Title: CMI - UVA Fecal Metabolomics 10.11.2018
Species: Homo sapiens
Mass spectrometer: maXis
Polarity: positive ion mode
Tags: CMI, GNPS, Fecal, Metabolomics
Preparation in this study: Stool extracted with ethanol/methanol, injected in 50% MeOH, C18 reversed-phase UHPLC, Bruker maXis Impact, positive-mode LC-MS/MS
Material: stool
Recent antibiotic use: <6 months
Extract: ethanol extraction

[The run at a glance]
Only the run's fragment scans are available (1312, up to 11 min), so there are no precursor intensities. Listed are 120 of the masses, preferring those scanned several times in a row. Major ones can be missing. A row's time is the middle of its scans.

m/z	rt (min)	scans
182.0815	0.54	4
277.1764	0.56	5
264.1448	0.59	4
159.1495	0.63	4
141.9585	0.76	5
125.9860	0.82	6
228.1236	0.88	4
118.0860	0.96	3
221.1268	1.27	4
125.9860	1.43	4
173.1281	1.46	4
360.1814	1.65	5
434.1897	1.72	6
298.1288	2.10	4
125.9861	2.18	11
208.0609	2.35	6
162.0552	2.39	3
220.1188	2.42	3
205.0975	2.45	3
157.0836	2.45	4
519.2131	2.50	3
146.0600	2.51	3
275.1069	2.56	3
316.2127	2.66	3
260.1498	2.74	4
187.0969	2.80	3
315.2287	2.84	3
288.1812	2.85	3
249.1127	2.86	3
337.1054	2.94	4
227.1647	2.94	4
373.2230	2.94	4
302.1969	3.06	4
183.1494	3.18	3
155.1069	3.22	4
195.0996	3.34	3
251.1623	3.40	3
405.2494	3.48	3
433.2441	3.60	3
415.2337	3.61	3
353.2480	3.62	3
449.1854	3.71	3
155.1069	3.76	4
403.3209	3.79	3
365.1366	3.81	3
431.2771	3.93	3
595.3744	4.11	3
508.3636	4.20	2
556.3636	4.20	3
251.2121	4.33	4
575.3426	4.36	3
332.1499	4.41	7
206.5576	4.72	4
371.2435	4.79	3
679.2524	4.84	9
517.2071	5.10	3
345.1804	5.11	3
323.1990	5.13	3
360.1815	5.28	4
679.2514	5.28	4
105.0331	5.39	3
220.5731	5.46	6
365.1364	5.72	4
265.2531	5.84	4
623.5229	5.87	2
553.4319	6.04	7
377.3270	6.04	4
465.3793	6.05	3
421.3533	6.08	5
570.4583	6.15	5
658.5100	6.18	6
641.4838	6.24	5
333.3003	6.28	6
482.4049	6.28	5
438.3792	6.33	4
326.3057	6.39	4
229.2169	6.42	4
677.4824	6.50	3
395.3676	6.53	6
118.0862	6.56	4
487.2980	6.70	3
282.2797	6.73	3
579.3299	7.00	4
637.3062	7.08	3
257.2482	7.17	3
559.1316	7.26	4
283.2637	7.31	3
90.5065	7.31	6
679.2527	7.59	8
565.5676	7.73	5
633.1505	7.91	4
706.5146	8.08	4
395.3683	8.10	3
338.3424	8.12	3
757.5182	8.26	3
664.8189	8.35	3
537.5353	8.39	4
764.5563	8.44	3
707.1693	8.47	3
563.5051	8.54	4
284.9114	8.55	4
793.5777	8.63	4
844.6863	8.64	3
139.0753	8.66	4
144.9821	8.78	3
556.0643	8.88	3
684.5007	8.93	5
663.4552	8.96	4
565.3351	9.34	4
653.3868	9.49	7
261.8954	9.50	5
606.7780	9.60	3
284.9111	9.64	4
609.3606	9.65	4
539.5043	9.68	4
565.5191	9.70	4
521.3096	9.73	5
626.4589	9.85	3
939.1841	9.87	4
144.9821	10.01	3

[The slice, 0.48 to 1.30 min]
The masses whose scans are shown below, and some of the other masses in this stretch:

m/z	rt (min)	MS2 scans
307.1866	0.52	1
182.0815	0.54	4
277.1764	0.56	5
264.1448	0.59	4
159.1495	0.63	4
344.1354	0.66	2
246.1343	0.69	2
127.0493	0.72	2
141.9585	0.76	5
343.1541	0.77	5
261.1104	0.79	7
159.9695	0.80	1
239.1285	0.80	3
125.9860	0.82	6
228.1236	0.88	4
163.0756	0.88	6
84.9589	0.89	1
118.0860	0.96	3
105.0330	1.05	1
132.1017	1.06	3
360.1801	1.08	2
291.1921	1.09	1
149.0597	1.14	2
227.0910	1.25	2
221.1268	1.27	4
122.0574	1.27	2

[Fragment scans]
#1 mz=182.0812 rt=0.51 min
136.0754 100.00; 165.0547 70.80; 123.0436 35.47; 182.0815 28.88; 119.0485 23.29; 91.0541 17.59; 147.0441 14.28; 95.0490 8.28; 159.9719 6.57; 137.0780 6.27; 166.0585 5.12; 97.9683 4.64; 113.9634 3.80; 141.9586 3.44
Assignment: Assigned product ions: 165.0547 C9H9O3+, 136.0754 C8H10NO+, 123.0436 C7H7O2+. The ion is C9H12NO3+. Likely class: Carboxylic acids and derivatives.

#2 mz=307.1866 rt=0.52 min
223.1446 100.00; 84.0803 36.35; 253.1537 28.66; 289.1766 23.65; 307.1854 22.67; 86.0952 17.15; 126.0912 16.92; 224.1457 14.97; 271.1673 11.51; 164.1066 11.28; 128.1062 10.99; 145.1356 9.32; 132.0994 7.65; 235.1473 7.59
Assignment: C13H27N2O6+; most likely C13H26N2O6 as [M+H]+. No structure assigned. Likely class: Organooxygen compounds.
Possible structures for C13H26N2O6 [M+H]+ (probability): CC(=O)NCCCCCNCC(=O)C(O)C(O)C(O)CO (in silico) 0.18; CC(=O)NCCCCCNCC1(O)OC(CO)C(O)C1O (in silico) 0.03; not listed 0.79

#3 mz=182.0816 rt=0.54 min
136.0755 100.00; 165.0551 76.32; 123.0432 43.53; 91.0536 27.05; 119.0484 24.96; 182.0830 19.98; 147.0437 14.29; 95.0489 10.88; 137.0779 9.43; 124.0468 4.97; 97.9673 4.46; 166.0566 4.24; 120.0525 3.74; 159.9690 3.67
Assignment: The ion is C9H12NO3+. Likely class: Carboxylic acids and derivatives.

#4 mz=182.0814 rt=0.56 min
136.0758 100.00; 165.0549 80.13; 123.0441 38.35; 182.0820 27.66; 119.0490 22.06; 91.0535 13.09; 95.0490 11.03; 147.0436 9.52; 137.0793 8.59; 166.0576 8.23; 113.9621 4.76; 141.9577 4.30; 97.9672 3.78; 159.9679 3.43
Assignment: The ion is C9H12NO3+. Likely class: Carboxylic acids and derivatives.

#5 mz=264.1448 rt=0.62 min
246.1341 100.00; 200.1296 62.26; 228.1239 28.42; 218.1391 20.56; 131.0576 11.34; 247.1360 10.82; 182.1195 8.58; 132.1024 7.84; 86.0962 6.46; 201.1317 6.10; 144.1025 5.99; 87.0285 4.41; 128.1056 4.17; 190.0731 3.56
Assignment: C11H22NO6+; most likely C11H21NO6 as [M+H]+. No structure assigned. Likely class: Carboxylic acids and derivatives.
Possible structures for C11H21NO6 [M+H]+ (probability): CC(C)CC(NCC(=O)C(O)C(O)CO)C(=O)O 0.19; CC(C)CC(NCC1(O)OCC(O)C1O)C(=O)O (in silico) 0.11; CCC(C)C(NCC(=O)C(O)C(O)CO)C(=O)O 0.04; not listed 0.66

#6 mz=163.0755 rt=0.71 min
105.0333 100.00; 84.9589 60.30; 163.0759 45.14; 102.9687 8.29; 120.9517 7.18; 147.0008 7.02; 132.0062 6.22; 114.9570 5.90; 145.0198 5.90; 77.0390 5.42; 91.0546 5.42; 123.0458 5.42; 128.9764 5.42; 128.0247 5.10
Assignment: The ion is C10H11O2+. May be an in-source fragment.

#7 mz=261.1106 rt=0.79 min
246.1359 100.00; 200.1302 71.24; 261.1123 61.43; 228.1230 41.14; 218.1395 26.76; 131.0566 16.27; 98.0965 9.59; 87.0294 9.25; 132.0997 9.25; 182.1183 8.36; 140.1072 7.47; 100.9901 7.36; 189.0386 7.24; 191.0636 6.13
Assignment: Fragments with one fitting formula: 140.1072 C8H14NO+, 98.0965 C6H12N+. No confident formula. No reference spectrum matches.

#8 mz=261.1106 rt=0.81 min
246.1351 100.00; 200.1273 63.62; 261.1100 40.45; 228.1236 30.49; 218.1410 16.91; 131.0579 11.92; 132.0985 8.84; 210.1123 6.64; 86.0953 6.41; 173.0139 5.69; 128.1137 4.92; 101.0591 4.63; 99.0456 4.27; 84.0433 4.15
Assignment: The ion is C13H18NaO4+. Another ion of the same compound would help confirm this. Some main peaks are unassigned, so the spectrum may be mixed.

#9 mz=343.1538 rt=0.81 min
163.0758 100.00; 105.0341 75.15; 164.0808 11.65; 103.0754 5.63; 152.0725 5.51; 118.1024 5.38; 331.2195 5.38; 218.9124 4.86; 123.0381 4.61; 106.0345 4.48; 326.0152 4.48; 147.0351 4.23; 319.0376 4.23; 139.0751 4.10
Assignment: [M+H]+ of C20H22O5; a weak lead is Di(propylene glycol) dibenzoate, CC(COCC(C)OC(=O)c1ccccc1)OC(=O)c1ccccc1 or something close to it. A better scan would help confirm this.
Possible structures for C20H22O5 [M+H]+ (probability): Di(propylene glycol) dibenzoate, CC(COCC(C)OC(=O)c1ccccc1)OC(=O)c1ccccc1 0.40; 2-(2-benzoyloxypropoxy)propyl benzoate, CC(COC(=O)c1ccccc1)OCC(C)OC(=O)c1ccccc1 0.20; 3-(3-benzoyloxypropoxy)propyl benzoate, O=C(OCCCOCCCOC(=O)c1ccccc1)c1ccccc1 0.08; not listed 0.32

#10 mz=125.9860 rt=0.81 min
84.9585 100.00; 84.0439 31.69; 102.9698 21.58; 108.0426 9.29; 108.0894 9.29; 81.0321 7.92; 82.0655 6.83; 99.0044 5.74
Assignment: Probably not a sample metabolite as such: calcium adduct ion, CaC3H4NO2+.

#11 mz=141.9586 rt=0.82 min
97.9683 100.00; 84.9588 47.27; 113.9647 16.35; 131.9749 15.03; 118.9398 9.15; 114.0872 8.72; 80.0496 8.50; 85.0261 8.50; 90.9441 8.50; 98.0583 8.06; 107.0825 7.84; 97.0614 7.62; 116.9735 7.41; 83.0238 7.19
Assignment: Likely inorganic or metal-containing ion.

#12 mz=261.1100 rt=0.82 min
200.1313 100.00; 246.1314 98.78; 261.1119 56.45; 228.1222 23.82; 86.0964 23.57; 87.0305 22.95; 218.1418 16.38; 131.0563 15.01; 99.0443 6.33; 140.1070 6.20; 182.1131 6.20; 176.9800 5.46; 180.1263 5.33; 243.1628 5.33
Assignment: Fragments with one fitting formula: 140.1070 C8H14NO+, 99.0443 C5H7O2+, 86.0964 C5H12N+. Possible markers: 86.0964 (leucine or isoleucine immonium). No confident formula. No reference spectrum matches.

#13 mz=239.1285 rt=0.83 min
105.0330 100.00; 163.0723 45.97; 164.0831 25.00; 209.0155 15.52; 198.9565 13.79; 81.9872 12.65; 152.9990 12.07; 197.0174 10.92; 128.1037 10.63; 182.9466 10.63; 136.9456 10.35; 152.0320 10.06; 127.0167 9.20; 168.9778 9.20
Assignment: The ion is C13H19O4+. Some main peaks are unassigned, so the spectrum may be mixed.

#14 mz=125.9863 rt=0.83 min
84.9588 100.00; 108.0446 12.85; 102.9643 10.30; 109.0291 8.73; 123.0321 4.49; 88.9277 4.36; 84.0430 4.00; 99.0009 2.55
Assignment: Probably not a sample metabolite as such: calcium adduct ion, CaC3H4NO2+.

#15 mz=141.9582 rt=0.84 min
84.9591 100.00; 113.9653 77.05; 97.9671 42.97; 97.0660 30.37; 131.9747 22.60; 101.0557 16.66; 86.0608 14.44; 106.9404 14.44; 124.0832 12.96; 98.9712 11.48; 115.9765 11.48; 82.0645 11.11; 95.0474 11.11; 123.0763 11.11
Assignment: Likely inorganic or metal-containing ion.

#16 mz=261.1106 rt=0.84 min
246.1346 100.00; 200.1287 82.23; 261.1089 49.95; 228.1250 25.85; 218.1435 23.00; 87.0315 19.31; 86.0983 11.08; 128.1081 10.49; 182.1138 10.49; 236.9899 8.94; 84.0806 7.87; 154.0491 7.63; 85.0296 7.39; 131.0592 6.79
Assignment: Fragments with one fitting formula: 84.0806 C5H10N+. No confident formula. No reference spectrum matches.

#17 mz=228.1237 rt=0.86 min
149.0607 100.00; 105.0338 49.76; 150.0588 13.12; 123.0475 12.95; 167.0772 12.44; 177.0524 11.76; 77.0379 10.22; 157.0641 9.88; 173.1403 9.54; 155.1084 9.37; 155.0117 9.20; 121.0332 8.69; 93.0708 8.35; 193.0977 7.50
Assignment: Tentative composition C11H18NO4+.

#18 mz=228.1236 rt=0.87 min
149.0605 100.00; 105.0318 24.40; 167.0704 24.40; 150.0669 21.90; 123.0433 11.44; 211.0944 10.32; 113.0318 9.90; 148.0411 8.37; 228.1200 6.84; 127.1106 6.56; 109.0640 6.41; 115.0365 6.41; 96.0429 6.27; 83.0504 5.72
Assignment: Tentative composition C11H18NO4+.

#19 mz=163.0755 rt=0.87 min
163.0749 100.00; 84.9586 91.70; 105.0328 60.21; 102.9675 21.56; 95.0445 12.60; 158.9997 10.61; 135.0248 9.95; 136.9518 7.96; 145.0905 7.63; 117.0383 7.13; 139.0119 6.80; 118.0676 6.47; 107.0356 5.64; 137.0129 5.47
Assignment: The ion is C10H11O2+.

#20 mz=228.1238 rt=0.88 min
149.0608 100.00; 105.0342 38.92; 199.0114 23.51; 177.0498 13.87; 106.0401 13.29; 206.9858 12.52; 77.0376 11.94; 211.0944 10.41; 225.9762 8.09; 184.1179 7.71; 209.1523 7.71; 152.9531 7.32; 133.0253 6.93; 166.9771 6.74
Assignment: The ion is C11H18NO4+. A better scan would help confirm this.

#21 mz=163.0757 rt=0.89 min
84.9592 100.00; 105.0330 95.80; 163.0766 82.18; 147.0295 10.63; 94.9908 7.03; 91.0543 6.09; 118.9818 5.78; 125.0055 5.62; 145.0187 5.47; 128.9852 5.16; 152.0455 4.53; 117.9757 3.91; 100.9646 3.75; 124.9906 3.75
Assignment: The ion is C10H11O2+.

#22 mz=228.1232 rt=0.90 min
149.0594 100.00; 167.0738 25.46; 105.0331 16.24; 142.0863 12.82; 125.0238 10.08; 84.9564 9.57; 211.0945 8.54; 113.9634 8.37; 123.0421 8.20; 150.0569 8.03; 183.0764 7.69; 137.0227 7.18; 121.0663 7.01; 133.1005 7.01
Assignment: Assigned ions: 149.0594 C9H9O2+, 142.0863 C7H12NO2+, 125.0238 C6H5O3+, 105.0331 C7H5O+. The ion is C11H18NO4+.

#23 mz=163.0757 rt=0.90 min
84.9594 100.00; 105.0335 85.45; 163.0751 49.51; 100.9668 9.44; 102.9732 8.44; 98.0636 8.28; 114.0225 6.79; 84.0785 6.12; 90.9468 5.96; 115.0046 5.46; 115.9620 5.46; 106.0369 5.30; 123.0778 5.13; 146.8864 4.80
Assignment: The ion is C10H11O2+.

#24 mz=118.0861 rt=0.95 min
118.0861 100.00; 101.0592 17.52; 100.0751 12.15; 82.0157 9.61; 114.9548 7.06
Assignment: Fragments: 101.0592 C5H9O2+, 100.0751 C5H10NO+. The ion is C5H12NO2+.

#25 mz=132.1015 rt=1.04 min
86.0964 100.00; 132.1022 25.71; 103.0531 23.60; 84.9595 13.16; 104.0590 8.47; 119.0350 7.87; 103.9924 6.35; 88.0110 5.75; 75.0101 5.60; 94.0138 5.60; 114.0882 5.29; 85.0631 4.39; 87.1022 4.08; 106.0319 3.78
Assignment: Mass differences fit CH2O2 to 86.0964. C6H14NO2+; most likely C6H13NO2 as [M+H]+. No structure assigned. Likely class: Carboxylic acids and derivatives. A better scan would help confirm this.
Possible structures for C6H13NO2 [M+H]+ (probability): Leucine, CC(C)CC(N)C(=O)O 0.47; not listed 0.53

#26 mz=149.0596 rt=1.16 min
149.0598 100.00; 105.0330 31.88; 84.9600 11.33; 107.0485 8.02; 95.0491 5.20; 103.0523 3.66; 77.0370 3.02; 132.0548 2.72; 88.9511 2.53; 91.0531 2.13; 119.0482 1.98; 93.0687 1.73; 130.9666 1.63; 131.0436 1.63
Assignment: Mass differences fit C2H2O to 107.0485. Tentative composition C9H9O2+.
Possible structures for C9H8O2 [M+H]+ (probability): Vinyl benzoate, C=COC(=O)c1ccccc1 0.19; Cinnamic acid, O=C(O)C=Cc1ccccc1 0.04; not listed 0.77

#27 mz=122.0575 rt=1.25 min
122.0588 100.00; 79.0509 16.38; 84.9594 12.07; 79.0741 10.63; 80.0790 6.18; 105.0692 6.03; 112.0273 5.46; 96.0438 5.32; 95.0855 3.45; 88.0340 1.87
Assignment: Mass differences fit HNCO to 79.0509. Tentative composition C5H9NNaO+. May be an in-source fragment.

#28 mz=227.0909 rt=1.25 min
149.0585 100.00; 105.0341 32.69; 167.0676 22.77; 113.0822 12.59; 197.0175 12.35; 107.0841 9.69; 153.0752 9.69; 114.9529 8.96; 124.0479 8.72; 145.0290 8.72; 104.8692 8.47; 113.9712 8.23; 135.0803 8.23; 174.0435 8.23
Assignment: The ion is C11H15O5+. A better scan would help confirm this.

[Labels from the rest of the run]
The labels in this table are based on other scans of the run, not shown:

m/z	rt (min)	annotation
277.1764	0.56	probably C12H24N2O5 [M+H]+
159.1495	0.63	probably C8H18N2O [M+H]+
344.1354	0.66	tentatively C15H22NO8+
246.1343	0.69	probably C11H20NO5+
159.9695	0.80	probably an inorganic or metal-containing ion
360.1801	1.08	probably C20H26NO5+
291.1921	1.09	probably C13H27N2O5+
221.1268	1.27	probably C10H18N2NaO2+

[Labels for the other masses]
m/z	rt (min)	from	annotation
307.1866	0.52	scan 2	probably C13H26N2O6 [M+H]+
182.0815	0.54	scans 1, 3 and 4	C9H12NO3+
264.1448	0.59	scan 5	probably C11H21NO6 [M+H]+
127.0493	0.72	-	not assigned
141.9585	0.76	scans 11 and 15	probably an inorganic or metal-containing ion
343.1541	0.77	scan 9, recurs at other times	tentatively Di(propylene glycol) dibenzoate or an isomer, C20H22O5 [M+H]+, usually a lab contaminant (perhaps background, or a peak's tail)
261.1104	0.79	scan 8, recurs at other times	probably C13H18NaO4+ (the spectrum may be mixed) (perhaps background, or a peak's tail)
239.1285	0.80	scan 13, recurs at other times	probably C13H19O4+ (the spectrum may be mixed) (perhaps background, or a peak's tail)
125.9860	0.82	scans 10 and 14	probably a calcium adduct ion
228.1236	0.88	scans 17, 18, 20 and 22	tentatively C11H18NO4+
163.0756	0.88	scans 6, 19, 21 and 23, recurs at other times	C10H11O2+ (perhaps background, or a peak's tail)
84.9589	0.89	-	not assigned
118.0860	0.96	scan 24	C5H12NO2+
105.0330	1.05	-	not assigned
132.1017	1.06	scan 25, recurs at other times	probably C6H13NO2 [M+H]+ (perhaps background, or a peak's tail)
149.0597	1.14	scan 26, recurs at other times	tentatively C9H9O2+ (perhaps background, or a peak's tail)
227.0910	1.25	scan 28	probably C11H15O5+
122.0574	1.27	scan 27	tentatively C5H9NNaO+